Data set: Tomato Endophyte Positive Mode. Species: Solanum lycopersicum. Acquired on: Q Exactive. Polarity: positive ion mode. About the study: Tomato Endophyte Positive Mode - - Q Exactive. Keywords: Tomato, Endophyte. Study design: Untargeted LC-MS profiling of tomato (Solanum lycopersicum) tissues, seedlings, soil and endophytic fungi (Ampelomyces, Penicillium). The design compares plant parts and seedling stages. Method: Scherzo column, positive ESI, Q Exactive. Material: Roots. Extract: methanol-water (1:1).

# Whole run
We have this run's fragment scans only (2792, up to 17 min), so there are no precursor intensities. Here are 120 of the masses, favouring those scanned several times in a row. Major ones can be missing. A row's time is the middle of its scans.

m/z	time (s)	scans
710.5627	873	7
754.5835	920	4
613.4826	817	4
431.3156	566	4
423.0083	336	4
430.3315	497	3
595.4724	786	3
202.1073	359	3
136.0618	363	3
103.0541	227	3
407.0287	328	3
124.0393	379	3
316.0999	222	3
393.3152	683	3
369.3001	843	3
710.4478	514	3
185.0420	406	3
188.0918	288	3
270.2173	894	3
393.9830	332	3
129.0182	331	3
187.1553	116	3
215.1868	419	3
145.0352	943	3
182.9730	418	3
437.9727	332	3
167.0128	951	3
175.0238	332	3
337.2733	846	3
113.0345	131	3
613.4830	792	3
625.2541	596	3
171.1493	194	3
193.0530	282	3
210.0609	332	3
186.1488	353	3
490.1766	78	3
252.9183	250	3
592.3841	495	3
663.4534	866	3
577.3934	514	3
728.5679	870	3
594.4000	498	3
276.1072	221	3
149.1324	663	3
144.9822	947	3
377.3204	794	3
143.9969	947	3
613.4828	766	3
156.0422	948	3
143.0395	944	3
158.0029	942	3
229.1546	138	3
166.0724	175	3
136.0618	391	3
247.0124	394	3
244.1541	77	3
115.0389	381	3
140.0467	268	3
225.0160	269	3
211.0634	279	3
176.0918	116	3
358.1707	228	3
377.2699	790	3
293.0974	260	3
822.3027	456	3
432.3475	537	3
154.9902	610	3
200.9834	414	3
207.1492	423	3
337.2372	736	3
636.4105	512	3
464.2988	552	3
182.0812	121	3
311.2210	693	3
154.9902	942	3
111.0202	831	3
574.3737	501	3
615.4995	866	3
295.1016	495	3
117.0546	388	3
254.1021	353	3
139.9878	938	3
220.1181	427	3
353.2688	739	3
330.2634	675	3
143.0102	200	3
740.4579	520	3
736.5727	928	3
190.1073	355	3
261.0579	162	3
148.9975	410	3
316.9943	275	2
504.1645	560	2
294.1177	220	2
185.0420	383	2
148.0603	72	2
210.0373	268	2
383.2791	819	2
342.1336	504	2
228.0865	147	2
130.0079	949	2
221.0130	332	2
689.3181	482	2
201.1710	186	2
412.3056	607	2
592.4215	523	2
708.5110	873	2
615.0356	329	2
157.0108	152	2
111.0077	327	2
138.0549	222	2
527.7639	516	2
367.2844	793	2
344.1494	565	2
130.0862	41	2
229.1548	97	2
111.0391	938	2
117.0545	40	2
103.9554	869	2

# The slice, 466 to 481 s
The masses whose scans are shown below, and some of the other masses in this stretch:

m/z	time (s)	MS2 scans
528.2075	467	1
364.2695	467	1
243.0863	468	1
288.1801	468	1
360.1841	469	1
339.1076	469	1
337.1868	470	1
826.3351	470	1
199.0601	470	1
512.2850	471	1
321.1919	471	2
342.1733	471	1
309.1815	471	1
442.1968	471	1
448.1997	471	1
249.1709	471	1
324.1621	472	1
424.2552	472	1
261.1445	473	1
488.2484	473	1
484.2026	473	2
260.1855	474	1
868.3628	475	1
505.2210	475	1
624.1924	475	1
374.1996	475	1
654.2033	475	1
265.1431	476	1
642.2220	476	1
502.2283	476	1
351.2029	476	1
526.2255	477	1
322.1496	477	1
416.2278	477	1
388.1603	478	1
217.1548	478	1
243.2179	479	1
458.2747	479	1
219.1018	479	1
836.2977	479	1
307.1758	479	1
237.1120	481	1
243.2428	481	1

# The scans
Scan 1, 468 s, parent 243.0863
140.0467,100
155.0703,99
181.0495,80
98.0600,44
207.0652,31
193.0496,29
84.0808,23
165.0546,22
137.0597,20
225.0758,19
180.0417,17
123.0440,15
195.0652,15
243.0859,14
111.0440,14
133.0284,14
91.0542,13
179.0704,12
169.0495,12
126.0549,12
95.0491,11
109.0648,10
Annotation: Neutral losses: H2O to 225.0758, 2 H2O to 207.0652, CH2O2 + H2O to 179.0704, C5H8O4 to 111.0440. By mass alone: 155.0703 C8H11O3+, 126.0549 C6H8NO2+, 123.0440 C7H7O2+, 111.0440 C6H7O2+, 109.0648 C7H9O+, 98.0600 C5H8NO+, 95.0491 C6H7O+, 91.0542 C7H7+, 84.0808 C5H10N+. No formula scored well. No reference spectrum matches.

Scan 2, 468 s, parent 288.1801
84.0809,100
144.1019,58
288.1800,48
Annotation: Likely formula C14H25NO5 ([M+H]+, ion C14H26NO5+).
Annotated peaks: m/z 84.0809 C5H10N+; m/z 144.1019 C7H14NO2+; m/z 288.1800 C14H26NO5+ precursor

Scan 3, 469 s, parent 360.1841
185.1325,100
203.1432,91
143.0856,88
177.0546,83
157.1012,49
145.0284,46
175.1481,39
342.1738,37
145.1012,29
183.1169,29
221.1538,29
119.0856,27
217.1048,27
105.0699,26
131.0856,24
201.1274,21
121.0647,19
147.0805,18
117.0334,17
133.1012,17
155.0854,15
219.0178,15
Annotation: Ion formula probably C17H30NO5S+.
Annotated peaks: m/z 105.0699 C8H9+; m/z 117.0334 C8H5O+; m/z 119.0856 C9H11+; m/z 121.0647 C8H9O+; m/z 131.0856 C10H11+; m/z 133.1012 C10H13+; m/z 143.0856 C11H11+; m/z 145.0284 C9H5O2+; m/z 145.1012 C11H13+; m/z 147.0805 C10H11O+; m/z 155.0854 C12H11+; m/z 157.1012 C12H13+; m/z 175.1481 C13H19+; m/z 177.0546 C10H9O3+; m/z 183.1169 C14H15+; m/z 185.1325 C14H17+; m/z 201.1274 C14H17O+; m/z 203.1432 C14H19O+; m/z 217.1048 C14H17S+; m/z 221.1538 C14H21O2+; m/z 342.1738 C17H28NO4S+

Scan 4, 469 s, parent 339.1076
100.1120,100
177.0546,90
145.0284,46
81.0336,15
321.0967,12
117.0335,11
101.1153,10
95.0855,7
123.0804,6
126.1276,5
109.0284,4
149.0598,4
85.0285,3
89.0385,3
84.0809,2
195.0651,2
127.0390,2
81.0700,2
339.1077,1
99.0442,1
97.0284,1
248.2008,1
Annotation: Ion formula probably C16H19O8+.
Annotated peaks: m/z 81.0336 C5H5O+; m/z 95.0855 C7H11+; m/z 109.0284 C6H5O2+; m/z 117.0335 C8H5O+; m/z 123.0804 C8H11O+; m/z 145.0284 C9H5O2+; m/z 177.0546 C10H9O3+; m/z 321.0967 C16H17O7+; m/z 339.1077 C16H19O8+ precursor
Chance of each structure for C16H20O9 [M+H-H2O]+: HY-N2723, COc1cc(C=CC(=O)OCC2OC(O)C(O)C(O)C2O)ccc1O (0.07); Feruloyl Hexoside, COc1cc(C=CC(=O)OC2OC(CO)C(O)C(O)C2O)ccc1O (0.04); none of these (0.89)

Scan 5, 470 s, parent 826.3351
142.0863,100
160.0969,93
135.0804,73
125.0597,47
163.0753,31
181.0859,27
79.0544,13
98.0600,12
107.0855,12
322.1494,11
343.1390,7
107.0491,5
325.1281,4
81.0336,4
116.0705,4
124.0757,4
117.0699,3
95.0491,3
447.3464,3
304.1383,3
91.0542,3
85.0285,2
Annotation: By mass alone: 160.0969 C7H14NO3+, 142.0863 C7H12NO2+, 135.0804 C9H11O+, 125.0597 C7H9O2+, 107.0855 C8H11+, 98.0600 C5H8NO+, 79.0544 C6H7+. No formula scored well. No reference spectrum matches.

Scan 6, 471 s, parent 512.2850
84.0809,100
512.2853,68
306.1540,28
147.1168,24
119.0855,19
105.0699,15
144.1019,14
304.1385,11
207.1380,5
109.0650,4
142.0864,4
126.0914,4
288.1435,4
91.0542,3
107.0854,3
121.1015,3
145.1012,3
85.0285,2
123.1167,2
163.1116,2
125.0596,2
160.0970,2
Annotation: Ion formula probably C26H42NO9+.
Annotated peaks: m/z 84.0809 C5H10N+; m/z 105.0699 C8H9+; m/z 119.0855 C9H11+; m/z 144.1019 C7H14NO2+; m/z 147.1168 C11H15+; m/z 207.1380 C13H19O2+; m/z 304.1385 C13H22NO7+; m/z 306.1540 C13H24NO7+; m/z 512.2853 C26H42NO9+ precursor

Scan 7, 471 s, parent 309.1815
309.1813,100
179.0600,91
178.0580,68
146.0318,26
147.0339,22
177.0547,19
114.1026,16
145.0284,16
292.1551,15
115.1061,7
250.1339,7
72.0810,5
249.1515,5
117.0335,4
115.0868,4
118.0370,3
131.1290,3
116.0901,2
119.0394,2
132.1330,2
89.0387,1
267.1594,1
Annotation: Neutral losses: NH3 to 292.1551. By mass alone: 114.1026 C5H12N3+, 72.0810 C4H10N+. No formula scored well. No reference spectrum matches.

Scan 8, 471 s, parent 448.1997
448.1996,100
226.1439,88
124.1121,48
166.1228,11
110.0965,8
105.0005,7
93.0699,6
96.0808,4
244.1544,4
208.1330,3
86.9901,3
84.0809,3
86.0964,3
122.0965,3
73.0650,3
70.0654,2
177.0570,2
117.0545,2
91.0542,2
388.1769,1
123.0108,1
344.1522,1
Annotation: Formula candidates: C20H34NO8S+ 0.82. Assuming C20H34NO8S+: peaks explained: 244.1544 C12H22NO4+, 226.1439 C12H20NO3+, 166.1228 C10H16NO+, 105.0005 C3H5O2S+, 93.0699 C7H9+. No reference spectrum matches.

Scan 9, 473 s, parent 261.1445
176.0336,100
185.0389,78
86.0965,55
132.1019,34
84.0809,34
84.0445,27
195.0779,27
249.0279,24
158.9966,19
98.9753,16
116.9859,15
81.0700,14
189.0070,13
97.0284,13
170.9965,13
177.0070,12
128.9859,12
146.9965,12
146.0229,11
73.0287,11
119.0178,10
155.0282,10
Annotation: Ion formula C11H21N2O5+; adduct and structure open. This scan alone may not settle the call. Much of the strong signal is not assigned to this ion.

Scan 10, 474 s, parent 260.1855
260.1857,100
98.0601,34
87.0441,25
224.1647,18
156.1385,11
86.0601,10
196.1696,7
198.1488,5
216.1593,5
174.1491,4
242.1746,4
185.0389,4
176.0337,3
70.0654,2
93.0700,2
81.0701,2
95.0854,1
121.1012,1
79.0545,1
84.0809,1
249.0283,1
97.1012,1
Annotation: Ion formula C13H26NO4+; adduct and structure open. Class: Carboxylic acids and derivatives.
Annotated peaks: m/z 70.0654 C4H8N+; m/z 81.0701 C6H9+; m/z 86.0601 C4H8NO+; m/z 87.0441 C4H7O2+; m/z 93.0700 C7H9+; m/z 95.0854 C7H11+; m/z 98.0601 C5H8NO+; m/z 156.1385 C9H18NO+; m/z 174.1491 C9H20NO2+; m/z 196.1696 C12H22NO+; m/z 198.1488 C11H20NO2+; m/z 216.1593 C11H22NO3+; m/z 224.1647 C13H22NO2+; m/z 242.1746 C13H24NO3+; m/z 260.1857 C13H26NO4+ precursor

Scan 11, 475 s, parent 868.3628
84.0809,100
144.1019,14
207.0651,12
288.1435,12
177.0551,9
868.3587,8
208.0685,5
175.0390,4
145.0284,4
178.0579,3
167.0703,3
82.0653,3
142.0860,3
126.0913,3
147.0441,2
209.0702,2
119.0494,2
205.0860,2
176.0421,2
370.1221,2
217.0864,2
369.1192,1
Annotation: By mass alone: 144.1019 C7H14NO2+, 84.0809 C5H10N+. No formula scored well. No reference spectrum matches.

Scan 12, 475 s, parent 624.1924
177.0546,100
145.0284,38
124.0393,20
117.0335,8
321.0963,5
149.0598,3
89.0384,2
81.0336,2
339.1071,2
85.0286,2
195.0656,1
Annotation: Ion formula C28H34NO15+; adduct and structure open.
Annotated peaks: m/z 117.0335 C8H5O+; m/z 124.0393 C6H6NO2+; m/z 145.0284 C9H5O2+; m/z 177.0546 C10H9O3+; m/z 321.0963 C16H17O7+

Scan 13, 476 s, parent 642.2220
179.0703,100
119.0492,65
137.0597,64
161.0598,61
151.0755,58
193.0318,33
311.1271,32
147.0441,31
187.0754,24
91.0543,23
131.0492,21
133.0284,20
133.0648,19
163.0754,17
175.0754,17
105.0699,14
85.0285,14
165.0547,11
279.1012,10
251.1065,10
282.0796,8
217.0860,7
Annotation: Ion formula C29H40NO13S+; adduct and structure open.
Annotated peaks: m/z 85.0285 C4H5O2+; m/z 91.0543 C7H7+; m/z 105.0699 C8H9+; m/z 119.0492 C8H7O+; m/z 131.0492 C9H7O+; m/z 133.0284 C8H5O2+; m/z 133.0648 C9H9O+; m/z 137.0597 C8H9O2+; m/z 147.0441 C9H7O2+; m/z 151.0755 C9H11O2+; m/z 161.0598 C10H9O2+; m/z 163.0754 C10H11O2+; m/z 165.0547 C9H9O3+; m/z 175.0754 C11H11O2+; m/z 179.0703 C10H11O3+; m/z 187.0754 C12H11O2+; m/z 193.0318 C10H9O2S+; m/z 217.0860 C13H13O3+; m/z 251.1065 C17H15O2+; m/z 279.1012 C18H15O3+; m/z 282.0796 C13H16NO4S+; m/z 311.1271 C19H19O4+

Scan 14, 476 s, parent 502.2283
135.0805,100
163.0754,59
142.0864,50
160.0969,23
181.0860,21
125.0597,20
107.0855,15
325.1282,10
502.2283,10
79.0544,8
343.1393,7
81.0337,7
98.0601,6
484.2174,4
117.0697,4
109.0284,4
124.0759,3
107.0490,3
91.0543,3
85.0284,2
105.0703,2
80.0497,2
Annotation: Ion formula probably C23H36NO11+.
Annotated peaks: m/z 79.0544 C6H7+; m/z 81.0337 C5H5O+; m/z 98.0601 C5H8NO+; m/z 107.0855 C8H11+; m/z 125.0597 C7H9O2+; m/z 135.0805 C9H11O+; m/z 142.0864 C7H12NO2+; m/z 160.0969 C7H14NO3+; m/z 163.0754 C10H11O2+; m/z 181.0860 C10H13O3+; m/z 325.1282 C16H21O7+; m/z 343.1393 C16H23O8+; m/z 484.2174 C23H34NO10+; m/z 502.2283 C23H36NO11+ precursor

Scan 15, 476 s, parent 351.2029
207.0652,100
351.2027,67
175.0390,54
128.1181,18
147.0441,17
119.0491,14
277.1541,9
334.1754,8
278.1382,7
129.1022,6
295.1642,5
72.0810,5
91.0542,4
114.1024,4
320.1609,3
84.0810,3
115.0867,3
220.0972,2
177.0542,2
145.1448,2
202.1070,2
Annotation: Likely formula C17H26N4O4 ([M+H]+, ion C17H27N4O4+). Class: Cinnamic acids and derivatives.
Annotated peaks: m/z 72.0810 C4H10N+; m/z 91.0542 C7H7+; m/z 119.0491 C8H7O+; m/z 128.1181 C6H14N3+; m/z 129.1022 C6H13N2O+; m/z 147.0441 C9H7O2+; m/z 175.0390 C10H7O3+; m/z 207.0652 C11H11O4+; m/z 277.1541 C15H21N2O3+; m/z 278.1382 C15H20NO4+; m/z 295.1642 C15H23N2O4+; m/z 334.1754 C17H24N3O4+; m/z 351.2027 C17H27N4O4+ precursor
Chance of each structure for C17H26N4O4 [M+H]+: CNC(=N)NCCCCNC(=O)C=Cc1cc(OC)c(O)c(OC)c1 (in silico) (0.11); none of these (0.89)

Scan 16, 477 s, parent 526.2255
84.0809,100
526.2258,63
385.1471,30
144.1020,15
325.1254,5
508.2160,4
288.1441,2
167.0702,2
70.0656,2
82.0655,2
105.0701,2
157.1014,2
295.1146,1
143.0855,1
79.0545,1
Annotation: Formula candidates: C29H36NO6S+ 0.78. If right, neutral C29H35NO6S, [M+H]+. Assuming C29H36NO6S+: fragment formulas: 385.1471 C22H25O4S+, 325.1254 C20H21O2S+, 144.1020 C7H14NO2+, 84.0809 C5H10N+. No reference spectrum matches.

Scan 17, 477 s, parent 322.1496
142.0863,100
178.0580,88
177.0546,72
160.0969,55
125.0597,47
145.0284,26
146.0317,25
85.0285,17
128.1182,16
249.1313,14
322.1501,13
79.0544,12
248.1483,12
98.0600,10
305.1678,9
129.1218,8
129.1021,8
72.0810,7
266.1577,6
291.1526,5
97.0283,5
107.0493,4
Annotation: Likely formula C13H23NO8 ([M+H]+, ion C13H24NO8+).
Annotated peaks: m/z 72.0810 C4H10N+; m/z 79.0544 C6H7+; m/z 85.0285 C4H5O2+; m/z 97.0283 C5H5O2+; m/z 98.0600 C5H8NO+; m/z 107.0493 C7H7O+; m/z 125.0597 C7H9O2+; m/z 142.0863 C7H12NO2+; m/z 145.0284 C9H5O2+; m/z 160.0969 C7H14NO3+; m/z 177.0546 C10H9O3+; m/z 248.1483 C11H22NO5+; m/z 322.1501 C13H24NO8+ precursor

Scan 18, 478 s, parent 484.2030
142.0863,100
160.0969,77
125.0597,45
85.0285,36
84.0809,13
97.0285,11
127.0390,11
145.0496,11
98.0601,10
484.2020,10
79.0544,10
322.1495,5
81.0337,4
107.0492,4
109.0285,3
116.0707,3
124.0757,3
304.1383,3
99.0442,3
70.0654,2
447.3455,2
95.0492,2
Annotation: Likely formula C19H33NO13 ([M+H]+, ion C19H34NO13+).
Annotated peaks: m/z 79.0544 C6H7+; m/z 84.0809 C5H10N+; m/z 85.0285 C4H5O2+; m/z 97.0285 C5H5O2+; m/z 98.0601 C5H8NO+; m/z 125.0597 C7H9O2+; m/z 127.0390 C6H7O3+; m/z 142.0863 C7H12NO2+; m/z 145.0496 C6H9O4+; m/z 160.0969 C7H14NO3+; m/z 322.1495 C13H24NO8+; m/z 484.2020 C19H34NO13+ precursor

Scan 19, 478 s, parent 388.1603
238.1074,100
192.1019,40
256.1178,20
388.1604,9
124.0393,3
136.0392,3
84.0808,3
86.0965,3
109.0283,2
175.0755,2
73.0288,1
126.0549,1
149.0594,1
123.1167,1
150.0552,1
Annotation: The ion is best explained as C17H26NO9+.
Annotated peaks: m/z 192.1019 C11H14NO2+; m/z 238.1074 C12H16NO4+; m/z 256.1178 C12H18NO5+; m/z 388.1604 C17H26NO9+ precursor

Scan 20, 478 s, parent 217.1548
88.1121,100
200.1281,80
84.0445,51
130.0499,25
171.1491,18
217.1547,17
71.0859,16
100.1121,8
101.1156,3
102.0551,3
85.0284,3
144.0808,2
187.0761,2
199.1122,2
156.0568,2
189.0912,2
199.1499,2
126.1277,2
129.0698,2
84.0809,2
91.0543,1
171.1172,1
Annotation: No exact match. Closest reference: Theanine, CCNC(=O)CCC(N)C(=O)O ([M+H]+ 175.1077), shifted by +42.0470 (+C3H6). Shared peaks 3, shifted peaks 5. Ion C10H21N2O3+, neutral C10H20N2O3. Treat the relationship as a lead only.
Annotated peaks: m/z 84.0445 C4H6NO+; m/z 84.0809 C5H10N+; m/z 85.0284 C4H5O2+; m/z 88.1121 C5H14N+; m/z 126.1277 C8H16N+; m/z 130.0499 C5H8NO3+; m/z 171.1491 C9H19N2O+; m/z 200.1281 C10H18NO3+; m/z 217.1547 C10H21N2O3+ precursor

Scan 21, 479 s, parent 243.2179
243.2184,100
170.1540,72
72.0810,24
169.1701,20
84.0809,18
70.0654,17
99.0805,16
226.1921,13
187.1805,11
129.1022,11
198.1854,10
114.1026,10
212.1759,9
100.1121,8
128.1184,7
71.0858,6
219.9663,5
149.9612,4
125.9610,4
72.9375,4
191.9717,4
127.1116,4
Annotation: Likely formula C12H26N4O ([M+H]+, ion C12H27N4O+).
Annotated peaks: m/z 70.0654 C4H8N+; m/z 71.0858 C5H11+; m/z 72.0810 C4H10N+; m/z 84.0809 C5H10N+; m/z 99.0805 C6H11O+; m/z 100.1121 C6H14N+; m/z 114.1026 C5H12N3+; m/z 127.1116 C8H15O+; m/z 128.1184 C6H14N3+; m/z 129.1022 C6H13N2O+; m/z 169.1701 C10H21N2+; m/z 170.1540 C10H20NO+; m/z 187.1805 C10H23N2O+; m/z 212.1759 C11H22N3O+; m/z 226.1921 C12H24N3O+; m/z 243.2184 C12H27N4O+ precursor

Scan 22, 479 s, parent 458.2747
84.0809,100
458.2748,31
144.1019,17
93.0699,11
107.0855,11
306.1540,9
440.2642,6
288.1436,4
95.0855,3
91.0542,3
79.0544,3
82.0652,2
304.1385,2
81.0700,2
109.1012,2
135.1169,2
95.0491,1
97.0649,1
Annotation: Ion formula probably C23H40NO8+.
Annotated peaks: m/z 84.0809 C5H10N+; m/z 93.0699 C7H9+; m/z 107.0855 C8H11+; m/z 144.1019 C7H14NO2+; m/z 288.1436 C13H22NO6+; m/z 306.1540 C13H24NO7+; m/z 440.2642 C23H38NO7+; m/z 458.2748 C23H40NO8+ precursor

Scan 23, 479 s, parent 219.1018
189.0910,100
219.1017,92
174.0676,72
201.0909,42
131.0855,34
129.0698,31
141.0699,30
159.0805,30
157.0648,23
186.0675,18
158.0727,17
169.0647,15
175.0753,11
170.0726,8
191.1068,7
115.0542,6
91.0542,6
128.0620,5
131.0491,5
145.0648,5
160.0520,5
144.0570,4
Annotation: Ion formula C13H15O3+; adduct and structure open.
Annotated peaks: m/z 91.0542 C7H7+; m/z 115.0542 C9H7+; m/z 129.0698 C10H9+; m/z 131.0491 C9H7O+; m/z 131.0855 C10H11+; m/z 141.0699 C11H9+; m/z 145.0648 C10H9O+; m/z 157.0648 C11H9O+; m/z 158.0727 C11H10O+•; m/z 159.0805 C11H11O+; m/z 169.0647 C12H9O+; m/z 174.0676 C11H10O2+•; m/z 175.0753 C11H11O2+; m/z 186.0675 C12H10O2+•; m/z 189.0910 C12H13O2+; m/z 191.1068 C12H15O2+; m/z 201.0909 C13H13O2+; m/z 219.1017 C13H15O3+ precursor

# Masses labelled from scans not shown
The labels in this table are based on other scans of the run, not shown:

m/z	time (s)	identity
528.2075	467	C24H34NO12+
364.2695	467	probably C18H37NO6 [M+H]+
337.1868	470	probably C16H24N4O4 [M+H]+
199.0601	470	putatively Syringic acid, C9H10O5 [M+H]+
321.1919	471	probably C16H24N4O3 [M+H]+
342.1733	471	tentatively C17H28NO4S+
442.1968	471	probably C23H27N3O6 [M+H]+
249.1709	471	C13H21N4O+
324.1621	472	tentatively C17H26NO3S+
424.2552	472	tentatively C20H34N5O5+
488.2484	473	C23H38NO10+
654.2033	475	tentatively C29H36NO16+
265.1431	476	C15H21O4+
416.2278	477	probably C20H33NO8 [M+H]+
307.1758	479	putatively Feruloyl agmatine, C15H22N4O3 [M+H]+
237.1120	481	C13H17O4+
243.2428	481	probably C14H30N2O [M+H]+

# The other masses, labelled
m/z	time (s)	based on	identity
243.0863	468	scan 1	unlabelled
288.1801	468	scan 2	probably C14H25NO5 [M+H]+
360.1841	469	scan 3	tentatively C17H30NO5S+
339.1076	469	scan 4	tentatively C16H19O8+
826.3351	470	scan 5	unlabelled
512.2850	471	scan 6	tentatively C26H42NO9+
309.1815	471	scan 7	unlabelled
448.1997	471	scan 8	unlabelled
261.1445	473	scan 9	probably C11H21N2O5+ (the spectrum may be mixed)
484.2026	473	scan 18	probably C19H33NO13 [M+H]+
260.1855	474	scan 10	C13H26NO4+
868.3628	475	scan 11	unlabelled
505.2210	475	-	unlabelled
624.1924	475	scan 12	C28H34NO15+
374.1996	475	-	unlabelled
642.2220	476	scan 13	C29H40NO13S+
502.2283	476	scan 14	tentatively C23H36NO11+
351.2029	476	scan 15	probably C17H26N4O4 [M+H]+
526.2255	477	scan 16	unlabelled
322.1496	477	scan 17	probably C13H23NO8 [M+H]+
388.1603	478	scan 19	C17H26NO9+
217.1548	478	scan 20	probably C10H20N2O3 [M+H]+
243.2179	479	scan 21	probably C12H26N4O [M+H]+
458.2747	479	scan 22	tentatively C23H40NO8+
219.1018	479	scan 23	C13H15O3+
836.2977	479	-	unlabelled